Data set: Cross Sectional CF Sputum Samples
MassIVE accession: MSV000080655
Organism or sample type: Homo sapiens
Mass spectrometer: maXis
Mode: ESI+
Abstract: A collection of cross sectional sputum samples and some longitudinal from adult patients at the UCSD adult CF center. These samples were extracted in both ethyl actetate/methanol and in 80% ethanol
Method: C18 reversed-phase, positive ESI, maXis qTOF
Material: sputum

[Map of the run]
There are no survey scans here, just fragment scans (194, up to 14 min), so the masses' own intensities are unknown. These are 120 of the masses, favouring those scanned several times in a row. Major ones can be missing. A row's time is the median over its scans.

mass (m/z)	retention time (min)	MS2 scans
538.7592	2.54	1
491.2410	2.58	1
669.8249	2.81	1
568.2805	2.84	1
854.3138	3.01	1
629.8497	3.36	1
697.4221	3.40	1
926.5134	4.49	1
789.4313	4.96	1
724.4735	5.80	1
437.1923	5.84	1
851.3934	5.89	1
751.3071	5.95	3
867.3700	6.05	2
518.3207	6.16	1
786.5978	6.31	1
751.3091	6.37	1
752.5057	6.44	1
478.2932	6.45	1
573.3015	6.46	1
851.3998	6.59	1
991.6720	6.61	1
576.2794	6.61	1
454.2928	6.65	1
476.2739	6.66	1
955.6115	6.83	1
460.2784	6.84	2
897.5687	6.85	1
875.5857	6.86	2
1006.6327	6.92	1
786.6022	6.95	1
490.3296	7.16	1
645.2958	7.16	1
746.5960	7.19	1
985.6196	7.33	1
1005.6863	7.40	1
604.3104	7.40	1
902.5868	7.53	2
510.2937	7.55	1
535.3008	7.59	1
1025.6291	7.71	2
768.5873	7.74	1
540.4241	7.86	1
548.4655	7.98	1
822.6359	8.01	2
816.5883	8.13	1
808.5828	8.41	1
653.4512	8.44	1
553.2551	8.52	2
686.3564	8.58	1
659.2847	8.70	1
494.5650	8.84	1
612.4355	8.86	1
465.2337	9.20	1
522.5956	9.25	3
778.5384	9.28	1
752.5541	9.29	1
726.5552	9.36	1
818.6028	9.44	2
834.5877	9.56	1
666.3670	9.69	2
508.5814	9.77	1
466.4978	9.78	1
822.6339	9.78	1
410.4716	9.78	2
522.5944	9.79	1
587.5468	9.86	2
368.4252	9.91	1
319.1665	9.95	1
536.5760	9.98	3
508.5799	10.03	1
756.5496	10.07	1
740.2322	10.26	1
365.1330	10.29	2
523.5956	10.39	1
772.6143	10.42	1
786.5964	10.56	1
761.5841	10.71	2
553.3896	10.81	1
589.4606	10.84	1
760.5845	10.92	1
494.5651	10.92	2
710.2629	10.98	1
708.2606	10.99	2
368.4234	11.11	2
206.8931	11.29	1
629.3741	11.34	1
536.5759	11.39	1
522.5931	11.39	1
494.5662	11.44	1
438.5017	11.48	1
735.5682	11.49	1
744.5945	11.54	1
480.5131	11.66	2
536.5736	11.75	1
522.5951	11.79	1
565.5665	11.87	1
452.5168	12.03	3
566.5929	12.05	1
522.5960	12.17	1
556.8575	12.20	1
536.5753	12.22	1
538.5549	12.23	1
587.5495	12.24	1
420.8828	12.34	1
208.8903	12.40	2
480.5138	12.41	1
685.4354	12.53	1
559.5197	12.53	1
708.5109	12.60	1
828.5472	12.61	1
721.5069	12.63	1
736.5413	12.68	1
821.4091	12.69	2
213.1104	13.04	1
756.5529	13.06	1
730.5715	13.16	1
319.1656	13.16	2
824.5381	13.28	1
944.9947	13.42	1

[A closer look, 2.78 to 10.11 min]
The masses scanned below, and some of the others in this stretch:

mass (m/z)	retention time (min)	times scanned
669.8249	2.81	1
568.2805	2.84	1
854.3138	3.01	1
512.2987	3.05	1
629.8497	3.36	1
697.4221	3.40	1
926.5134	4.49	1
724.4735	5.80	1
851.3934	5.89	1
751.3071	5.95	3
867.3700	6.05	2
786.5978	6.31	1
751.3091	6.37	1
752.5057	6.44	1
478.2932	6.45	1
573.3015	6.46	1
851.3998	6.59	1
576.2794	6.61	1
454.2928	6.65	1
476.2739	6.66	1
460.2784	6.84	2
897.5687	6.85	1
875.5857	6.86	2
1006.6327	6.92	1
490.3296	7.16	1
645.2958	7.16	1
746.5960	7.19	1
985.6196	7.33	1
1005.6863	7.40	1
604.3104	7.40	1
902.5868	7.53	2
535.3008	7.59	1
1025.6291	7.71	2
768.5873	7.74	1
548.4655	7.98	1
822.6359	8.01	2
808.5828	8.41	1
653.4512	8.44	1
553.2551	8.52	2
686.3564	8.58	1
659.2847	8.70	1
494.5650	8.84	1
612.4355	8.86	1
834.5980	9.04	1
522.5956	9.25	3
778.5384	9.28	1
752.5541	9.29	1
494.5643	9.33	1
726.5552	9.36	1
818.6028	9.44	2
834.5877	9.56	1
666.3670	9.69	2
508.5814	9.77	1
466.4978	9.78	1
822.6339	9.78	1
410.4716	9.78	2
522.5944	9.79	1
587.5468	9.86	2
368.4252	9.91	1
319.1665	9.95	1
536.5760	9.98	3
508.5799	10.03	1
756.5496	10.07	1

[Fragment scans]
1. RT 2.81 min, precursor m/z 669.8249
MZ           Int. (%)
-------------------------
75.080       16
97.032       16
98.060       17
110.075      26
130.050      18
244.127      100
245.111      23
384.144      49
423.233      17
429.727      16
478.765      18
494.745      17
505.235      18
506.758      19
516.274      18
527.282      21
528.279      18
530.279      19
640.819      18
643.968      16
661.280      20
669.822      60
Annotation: Fragments with one fitting formula: 130.050 C5H8NO3+, 75.080 C4H11O+.

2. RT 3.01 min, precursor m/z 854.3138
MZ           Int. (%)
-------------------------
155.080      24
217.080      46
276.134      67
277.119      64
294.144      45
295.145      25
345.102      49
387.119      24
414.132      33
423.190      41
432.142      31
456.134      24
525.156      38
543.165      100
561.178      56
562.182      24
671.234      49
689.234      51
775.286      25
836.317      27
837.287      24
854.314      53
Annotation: Neutral losses: NH3 to 837.287.

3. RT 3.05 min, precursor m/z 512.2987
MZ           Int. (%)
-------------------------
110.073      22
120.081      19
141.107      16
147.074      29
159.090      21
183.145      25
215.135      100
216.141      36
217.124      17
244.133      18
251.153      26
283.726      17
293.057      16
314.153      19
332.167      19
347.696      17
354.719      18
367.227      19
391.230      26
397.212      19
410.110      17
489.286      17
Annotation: Fragments with one fitting formula: 120.081 C8H10N+. Possible markers: 120.081 (phenylalanine immonium).

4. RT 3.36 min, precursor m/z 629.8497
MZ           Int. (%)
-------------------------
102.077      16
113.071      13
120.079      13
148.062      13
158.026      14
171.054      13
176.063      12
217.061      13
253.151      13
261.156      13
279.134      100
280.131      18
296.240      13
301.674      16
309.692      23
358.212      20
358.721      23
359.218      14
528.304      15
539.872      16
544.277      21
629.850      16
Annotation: Fragments with one fitting formula: 113.071 C5H9N2O+.

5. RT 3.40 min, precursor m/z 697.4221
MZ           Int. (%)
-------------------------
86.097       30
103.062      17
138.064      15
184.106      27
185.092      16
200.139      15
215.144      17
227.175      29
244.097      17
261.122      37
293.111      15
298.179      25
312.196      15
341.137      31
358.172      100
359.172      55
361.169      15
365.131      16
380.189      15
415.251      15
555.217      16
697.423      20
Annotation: Fragments with one fitting formula: 86.097 C5H12N+. Possible markers: 86.097 (leucine or isoleucine immonium).

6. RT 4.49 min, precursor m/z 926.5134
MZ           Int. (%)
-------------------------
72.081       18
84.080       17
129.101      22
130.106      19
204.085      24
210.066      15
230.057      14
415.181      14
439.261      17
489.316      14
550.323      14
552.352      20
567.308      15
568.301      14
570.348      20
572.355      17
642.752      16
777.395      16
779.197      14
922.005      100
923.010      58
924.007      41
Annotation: Fragments with one fitting formula: 84.080 C5H10N+, 72.081 C4H10N+. Possible markers: 84.080 (lysine or pipecolate immonium).

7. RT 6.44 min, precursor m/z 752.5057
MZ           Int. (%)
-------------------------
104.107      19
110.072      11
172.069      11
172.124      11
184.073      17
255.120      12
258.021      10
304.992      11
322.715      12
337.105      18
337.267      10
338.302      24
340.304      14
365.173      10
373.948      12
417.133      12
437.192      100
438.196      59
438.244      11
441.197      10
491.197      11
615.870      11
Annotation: Fragments with one fitting formula: 104.107 C5H14NO+. Possible markers: 104.107 (choline).

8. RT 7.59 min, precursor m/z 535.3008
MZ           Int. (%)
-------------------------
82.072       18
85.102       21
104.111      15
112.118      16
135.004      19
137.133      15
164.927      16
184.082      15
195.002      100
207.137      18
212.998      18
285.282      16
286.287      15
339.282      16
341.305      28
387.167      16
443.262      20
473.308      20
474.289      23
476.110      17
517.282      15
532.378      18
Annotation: Fragments with one fitting formula: 137.133 C10H17+, 85.102 C6H13+.

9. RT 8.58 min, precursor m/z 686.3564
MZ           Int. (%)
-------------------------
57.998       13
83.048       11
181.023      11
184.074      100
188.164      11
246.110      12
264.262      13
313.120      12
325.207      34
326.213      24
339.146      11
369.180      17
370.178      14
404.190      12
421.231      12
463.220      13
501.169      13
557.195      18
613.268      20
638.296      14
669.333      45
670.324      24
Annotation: Tentative composition C34H58NO9P2+. A better scan would help confirm this. Confidence 0.78.
Assigned peaks: 670.324 = C33H54NO9P2+ (loss of CH4); 669.333 = C34H55O9P2+ (loss of NH3); 638.296 = C32H50NO8P2+; 613.268 = C30H47O9P2+ (loss of C4H11N); 501.169 = C22H33NO8P2+•; 463.220 = C18H41O9P2+; 369.180 = C19H30O5P+; 246.110 = C7H21NO6P+; 188.164 = C10H22NO2+; 184.074 = C5H15NO4P+

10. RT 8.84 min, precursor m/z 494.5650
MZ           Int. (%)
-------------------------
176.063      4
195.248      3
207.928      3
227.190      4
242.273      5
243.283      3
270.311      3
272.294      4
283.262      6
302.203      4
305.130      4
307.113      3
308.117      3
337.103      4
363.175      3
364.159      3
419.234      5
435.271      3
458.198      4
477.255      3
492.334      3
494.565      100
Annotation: Tentative composition C34H72N+.

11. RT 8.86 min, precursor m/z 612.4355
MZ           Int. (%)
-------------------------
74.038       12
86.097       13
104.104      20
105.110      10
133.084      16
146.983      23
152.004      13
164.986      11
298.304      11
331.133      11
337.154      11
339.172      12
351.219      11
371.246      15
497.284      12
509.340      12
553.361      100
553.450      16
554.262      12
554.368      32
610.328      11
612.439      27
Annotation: Neutral losses: C3H9N to 553.361. Fragments with one fitting formula: 86.097 C5H12N+.

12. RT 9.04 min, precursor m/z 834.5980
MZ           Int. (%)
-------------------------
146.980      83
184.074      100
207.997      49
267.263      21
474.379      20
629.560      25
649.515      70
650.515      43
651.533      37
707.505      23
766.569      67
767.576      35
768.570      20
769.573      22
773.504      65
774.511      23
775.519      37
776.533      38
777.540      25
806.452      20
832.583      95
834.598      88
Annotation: Tentatively the lipid PC 40:6 (C48H84NO8P, [M+H]+). A better scan would help confirm this. Confidence 0.68.
Assigned peaks: 834.598 = precursor; 777.540 = C45H78O8P+ (loss of C3H7N); 776.533 = C45H77O8P+•; 769.573 = C44H82O8P+ (loss of C4H3N); 768.570 = C47H79NO5P+; 766.569 = C44H81NO7P+ (loss of C4H4O); 707.505 = C41H72O7P+ (loss of C7H13NO); 629.560 = C38H78O4P+; 184.074 = C5H15NO4P+

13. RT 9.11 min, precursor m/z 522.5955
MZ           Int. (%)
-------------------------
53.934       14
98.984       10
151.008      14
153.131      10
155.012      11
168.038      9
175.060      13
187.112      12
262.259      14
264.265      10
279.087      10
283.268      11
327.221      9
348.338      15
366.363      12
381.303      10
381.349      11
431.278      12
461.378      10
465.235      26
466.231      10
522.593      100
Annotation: Tentative composition C36H76N+. A better scan would help confirm this. Some main peaks are unassigned, so the spectrum may be mixed.

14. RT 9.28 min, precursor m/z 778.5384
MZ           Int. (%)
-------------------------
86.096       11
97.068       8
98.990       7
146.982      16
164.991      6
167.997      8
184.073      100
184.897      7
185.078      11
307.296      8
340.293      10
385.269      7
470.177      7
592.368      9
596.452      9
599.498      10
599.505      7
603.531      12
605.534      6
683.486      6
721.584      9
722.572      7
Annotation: Likely formula C44H76NO8P ([M+H]+, ion C44H77NO8P+). Confidence 0.78.
Assigned peaks: 603.531 = C39H71O4+ (loss of C5H6NO4P); 599.505 = C39H67O4+ (loss of C5H10NO4P); 385.269 = C18H42O6P+; 184.073 = C5H15NO4P+; 86.096 = C5H12N+

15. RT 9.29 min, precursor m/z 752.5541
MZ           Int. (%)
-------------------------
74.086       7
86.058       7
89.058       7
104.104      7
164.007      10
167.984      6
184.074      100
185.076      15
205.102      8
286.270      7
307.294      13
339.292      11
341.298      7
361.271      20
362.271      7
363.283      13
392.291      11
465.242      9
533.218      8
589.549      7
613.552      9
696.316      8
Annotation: Tentative composition C43H79NO7P+. Confidence 0.57.
Assigned peaks: 613.552 = C41H73O3+ (loss of C2H6NO4P); 392.291 = C20H43NO4P+; 362.271 = C22H36NO3+; 339.292 = C24H37N+•; 205.102 = C16H13+; 184.074 = C5H15NO4P+

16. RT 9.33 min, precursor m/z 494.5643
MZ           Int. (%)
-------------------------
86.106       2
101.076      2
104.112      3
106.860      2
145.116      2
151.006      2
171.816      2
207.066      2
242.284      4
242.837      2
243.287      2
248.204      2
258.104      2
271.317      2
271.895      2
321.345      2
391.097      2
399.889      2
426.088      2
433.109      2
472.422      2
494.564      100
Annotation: Tentative composition C34H72N+.

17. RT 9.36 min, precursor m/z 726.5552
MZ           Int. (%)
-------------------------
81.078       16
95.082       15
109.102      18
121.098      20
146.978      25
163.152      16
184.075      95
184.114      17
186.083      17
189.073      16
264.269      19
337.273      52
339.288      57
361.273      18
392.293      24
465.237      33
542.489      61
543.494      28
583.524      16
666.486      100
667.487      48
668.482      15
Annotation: Fragments with one fitting formula: 109.102 C8H13+.

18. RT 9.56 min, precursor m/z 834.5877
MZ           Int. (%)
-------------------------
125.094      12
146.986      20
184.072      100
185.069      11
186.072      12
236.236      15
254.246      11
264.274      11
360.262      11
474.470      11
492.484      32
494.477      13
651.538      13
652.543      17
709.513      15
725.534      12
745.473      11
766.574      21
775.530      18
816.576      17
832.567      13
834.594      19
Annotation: Neutral losses: H2O to 816.576.

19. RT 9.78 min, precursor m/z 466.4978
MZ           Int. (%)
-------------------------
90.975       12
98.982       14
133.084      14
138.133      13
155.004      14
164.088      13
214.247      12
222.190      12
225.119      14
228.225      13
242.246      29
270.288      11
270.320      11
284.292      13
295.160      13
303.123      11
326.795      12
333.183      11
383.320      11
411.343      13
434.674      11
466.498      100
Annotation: Tentative composition C31H64NO+. Some main peaks are unassigned, so the spectrum may be mixed.

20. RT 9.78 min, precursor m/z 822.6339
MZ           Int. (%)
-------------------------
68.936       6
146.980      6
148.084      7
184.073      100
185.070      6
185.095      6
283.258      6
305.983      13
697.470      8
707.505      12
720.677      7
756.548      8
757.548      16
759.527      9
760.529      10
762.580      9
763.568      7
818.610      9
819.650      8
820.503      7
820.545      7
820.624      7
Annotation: Probably PC O-40:5, C48H88NO7P, as [M+H]+. Confidence 0.74.
Assigned peaks: 763.568 = C45H80O7P+ (loss of C3H9N); 762.580 = C45H81NO6P+ (loss of C3H8O); 707.505 = C41H72O7P+ (loss of C7H17N); 184.073 = C5H15NO4P+

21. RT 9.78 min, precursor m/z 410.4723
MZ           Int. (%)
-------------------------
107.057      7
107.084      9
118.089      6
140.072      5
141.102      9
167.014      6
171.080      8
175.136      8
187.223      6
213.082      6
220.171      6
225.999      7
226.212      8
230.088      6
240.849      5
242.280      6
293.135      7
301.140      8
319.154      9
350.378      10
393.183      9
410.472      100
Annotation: Tentative composition C28H60N+. A better scan would help confirm this.

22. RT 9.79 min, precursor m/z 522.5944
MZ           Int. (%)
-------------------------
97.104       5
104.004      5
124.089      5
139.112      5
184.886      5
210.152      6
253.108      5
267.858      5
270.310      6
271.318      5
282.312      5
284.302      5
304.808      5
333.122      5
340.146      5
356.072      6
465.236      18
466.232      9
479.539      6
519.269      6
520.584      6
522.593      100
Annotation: Tentative composition C36H76N+. A better scan would help confirm this.

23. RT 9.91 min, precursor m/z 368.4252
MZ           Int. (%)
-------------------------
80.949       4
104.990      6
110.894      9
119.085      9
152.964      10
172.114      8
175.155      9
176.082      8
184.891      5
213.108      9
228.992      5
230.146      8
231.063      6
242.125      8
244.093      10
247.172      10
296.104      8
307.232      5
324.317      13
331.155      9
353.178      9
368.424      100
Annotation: Tentative composition C25H54N+. A better scan would help confirm this.

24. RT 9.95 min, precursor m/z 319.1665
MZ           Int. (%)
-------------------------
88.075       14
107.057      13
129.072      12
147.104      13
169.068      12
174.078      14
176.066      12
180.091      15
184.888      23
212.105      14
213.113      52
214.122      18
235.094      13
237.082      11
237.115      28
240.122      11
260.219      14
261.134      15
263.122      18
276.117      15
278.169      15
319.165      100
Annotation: Fragments with one fitting formula: 88.075 C4H10NO+.

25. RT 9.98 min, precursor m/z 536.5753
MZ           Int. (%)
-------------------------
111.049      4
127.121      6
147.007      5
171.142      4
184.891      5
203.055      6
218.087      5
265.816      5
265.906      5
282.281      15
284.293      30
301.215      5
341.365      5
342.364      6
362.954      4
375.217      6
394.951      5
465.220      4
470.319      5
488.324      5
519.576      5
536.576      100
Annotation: Tentative composition C36H74NO+.

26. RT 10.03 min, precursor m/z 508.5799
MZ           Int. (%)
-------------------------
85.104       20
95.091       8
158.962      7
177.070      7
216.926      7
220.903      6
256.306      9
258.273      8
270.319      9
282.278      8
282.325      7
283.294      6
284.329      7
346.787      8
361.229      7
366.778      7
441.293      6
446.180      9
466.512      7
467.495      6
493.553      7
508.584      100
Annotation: Tentative composition C35H74N+. A better scan would help confirm this.

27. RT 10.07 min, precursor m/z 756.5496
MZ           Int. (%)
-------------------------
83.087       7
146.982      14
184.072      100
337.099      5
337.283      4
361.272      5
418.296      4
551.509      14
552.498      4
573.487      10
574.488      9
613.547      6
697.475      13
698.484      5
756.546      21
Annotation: Probably PC 34:3, C42H78NO8P, as [M+H]+. Confidence 0.76.
Assigned peaks: 756.546 = precursor; 697.475 = C39H70O8P+ (loss of C3H9N); 573.487 = C37H65O4+ (loss of C5H14NO4P); 552.498 = C34H66NO4+; 551.509 = C38H65NO+•; 418.296 = C25H40NO4+; 361.272 = C23H37O3+; 184.072 = C5H15NO4P+

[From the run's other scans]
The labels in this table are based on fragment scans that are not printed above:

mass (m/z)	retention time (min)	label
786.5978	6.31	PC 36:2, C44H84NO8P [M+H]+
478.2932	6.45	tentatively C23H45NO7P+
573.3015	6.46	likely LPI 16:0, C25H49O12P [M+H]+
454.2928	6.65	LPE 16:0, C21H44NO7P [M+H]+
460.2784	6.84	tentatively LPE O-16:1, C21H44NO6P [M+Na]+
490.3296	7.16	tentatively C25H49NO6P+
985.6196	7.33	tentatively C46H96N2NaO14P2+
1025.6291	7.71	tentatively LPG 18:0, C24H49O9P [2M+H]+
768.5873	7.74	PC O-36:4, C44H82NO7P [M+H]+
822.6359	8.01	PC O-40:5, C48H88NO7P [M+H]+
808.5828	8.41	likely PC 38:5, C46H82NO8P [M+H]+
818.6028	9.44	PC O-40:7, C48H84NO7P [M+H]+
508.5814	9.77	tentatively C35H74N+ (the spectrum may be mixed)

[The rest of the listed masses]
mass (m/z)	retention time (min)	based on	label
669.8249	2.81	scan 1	unknown
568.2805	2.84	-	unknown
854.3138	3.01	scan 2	unknown
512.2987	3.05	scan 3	unknown
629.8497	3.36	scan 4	unknown
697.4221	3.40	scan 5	unknown
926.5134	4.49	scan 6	unknown
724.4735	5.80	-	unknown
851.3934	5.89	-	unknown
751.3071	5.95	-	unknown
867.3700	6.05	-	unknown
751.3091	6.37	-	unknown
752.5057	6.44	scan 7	unknown
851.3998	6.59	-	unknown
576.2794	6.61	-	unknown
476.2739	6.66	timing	probably [M+Na]+ of the molecule that gives 454.2928 (LPE 16:0)
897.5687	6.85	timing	probably [2M+Na]+ of the molecule that gives 460.2784 (tentatively LPE O-16:1)
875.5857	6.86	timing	probably [2M+H]+ of the molecule that gives 460.2784 (tentatively LPE O-16:1)
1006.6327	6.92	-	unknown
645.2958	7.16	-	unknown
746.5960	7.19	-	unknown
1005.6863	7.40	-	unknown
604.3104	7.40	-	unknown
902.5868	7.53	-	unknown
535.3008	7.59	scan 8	unknown
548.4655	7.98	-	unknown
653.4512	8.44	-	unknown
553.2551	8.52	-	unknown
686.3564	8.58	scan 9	tentatively C34H58NO9P2+
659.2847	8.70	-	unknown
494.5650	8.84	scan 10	tentatively C34H72N+
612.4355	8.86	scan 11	unknown
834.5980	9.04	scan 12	tentatively PC 40:6, C48H84NO8P [M+H]+
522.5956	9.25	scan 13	tentatively C36H76N+ (the spectrum may be mixed)
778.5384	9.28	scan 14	probably C44H76NO8P [M+H]+
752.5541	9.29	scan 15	tentatively C43H79NO7P+
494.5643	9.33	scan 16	tentatively C34H72N+
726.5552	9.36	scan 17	unknown
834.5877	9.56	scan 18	unknown
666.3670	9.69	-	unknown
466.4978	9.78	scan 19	tentatively C31H64NO+ (the spectrum may be mixed)
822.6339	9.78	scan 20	likely PC O-40:5, C48H88NO7P [M+H]+
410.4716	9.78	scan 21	tentatively C28H60N+
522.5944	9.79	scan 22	tentatively C36H76N+
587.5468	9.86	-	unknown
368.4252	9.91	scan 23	tentatively C25H54N+
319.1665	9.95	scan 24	unknown
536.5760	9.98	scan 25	tentatively C36H74NO+
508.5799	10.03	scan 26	tentatively C35H74N+
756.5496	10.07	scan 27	likely PC 34:3, C42H78NO8P [M+H]+

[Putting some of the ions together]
- At 6.65 min, 2 masses probably come from one molecule, LPE 16:0 (C21H44NO7P): 454.2928 [M+H]+ and 476.2739 [M+Na]+.
- At 6.84 min, 3 masses probably come from one molecule, tentatively LPE O-16:1 (C21H44NO6P): 460.2784 [M+Na]+, 875.5857 [2M+H]+ and 897.5687 [2M+Na]+.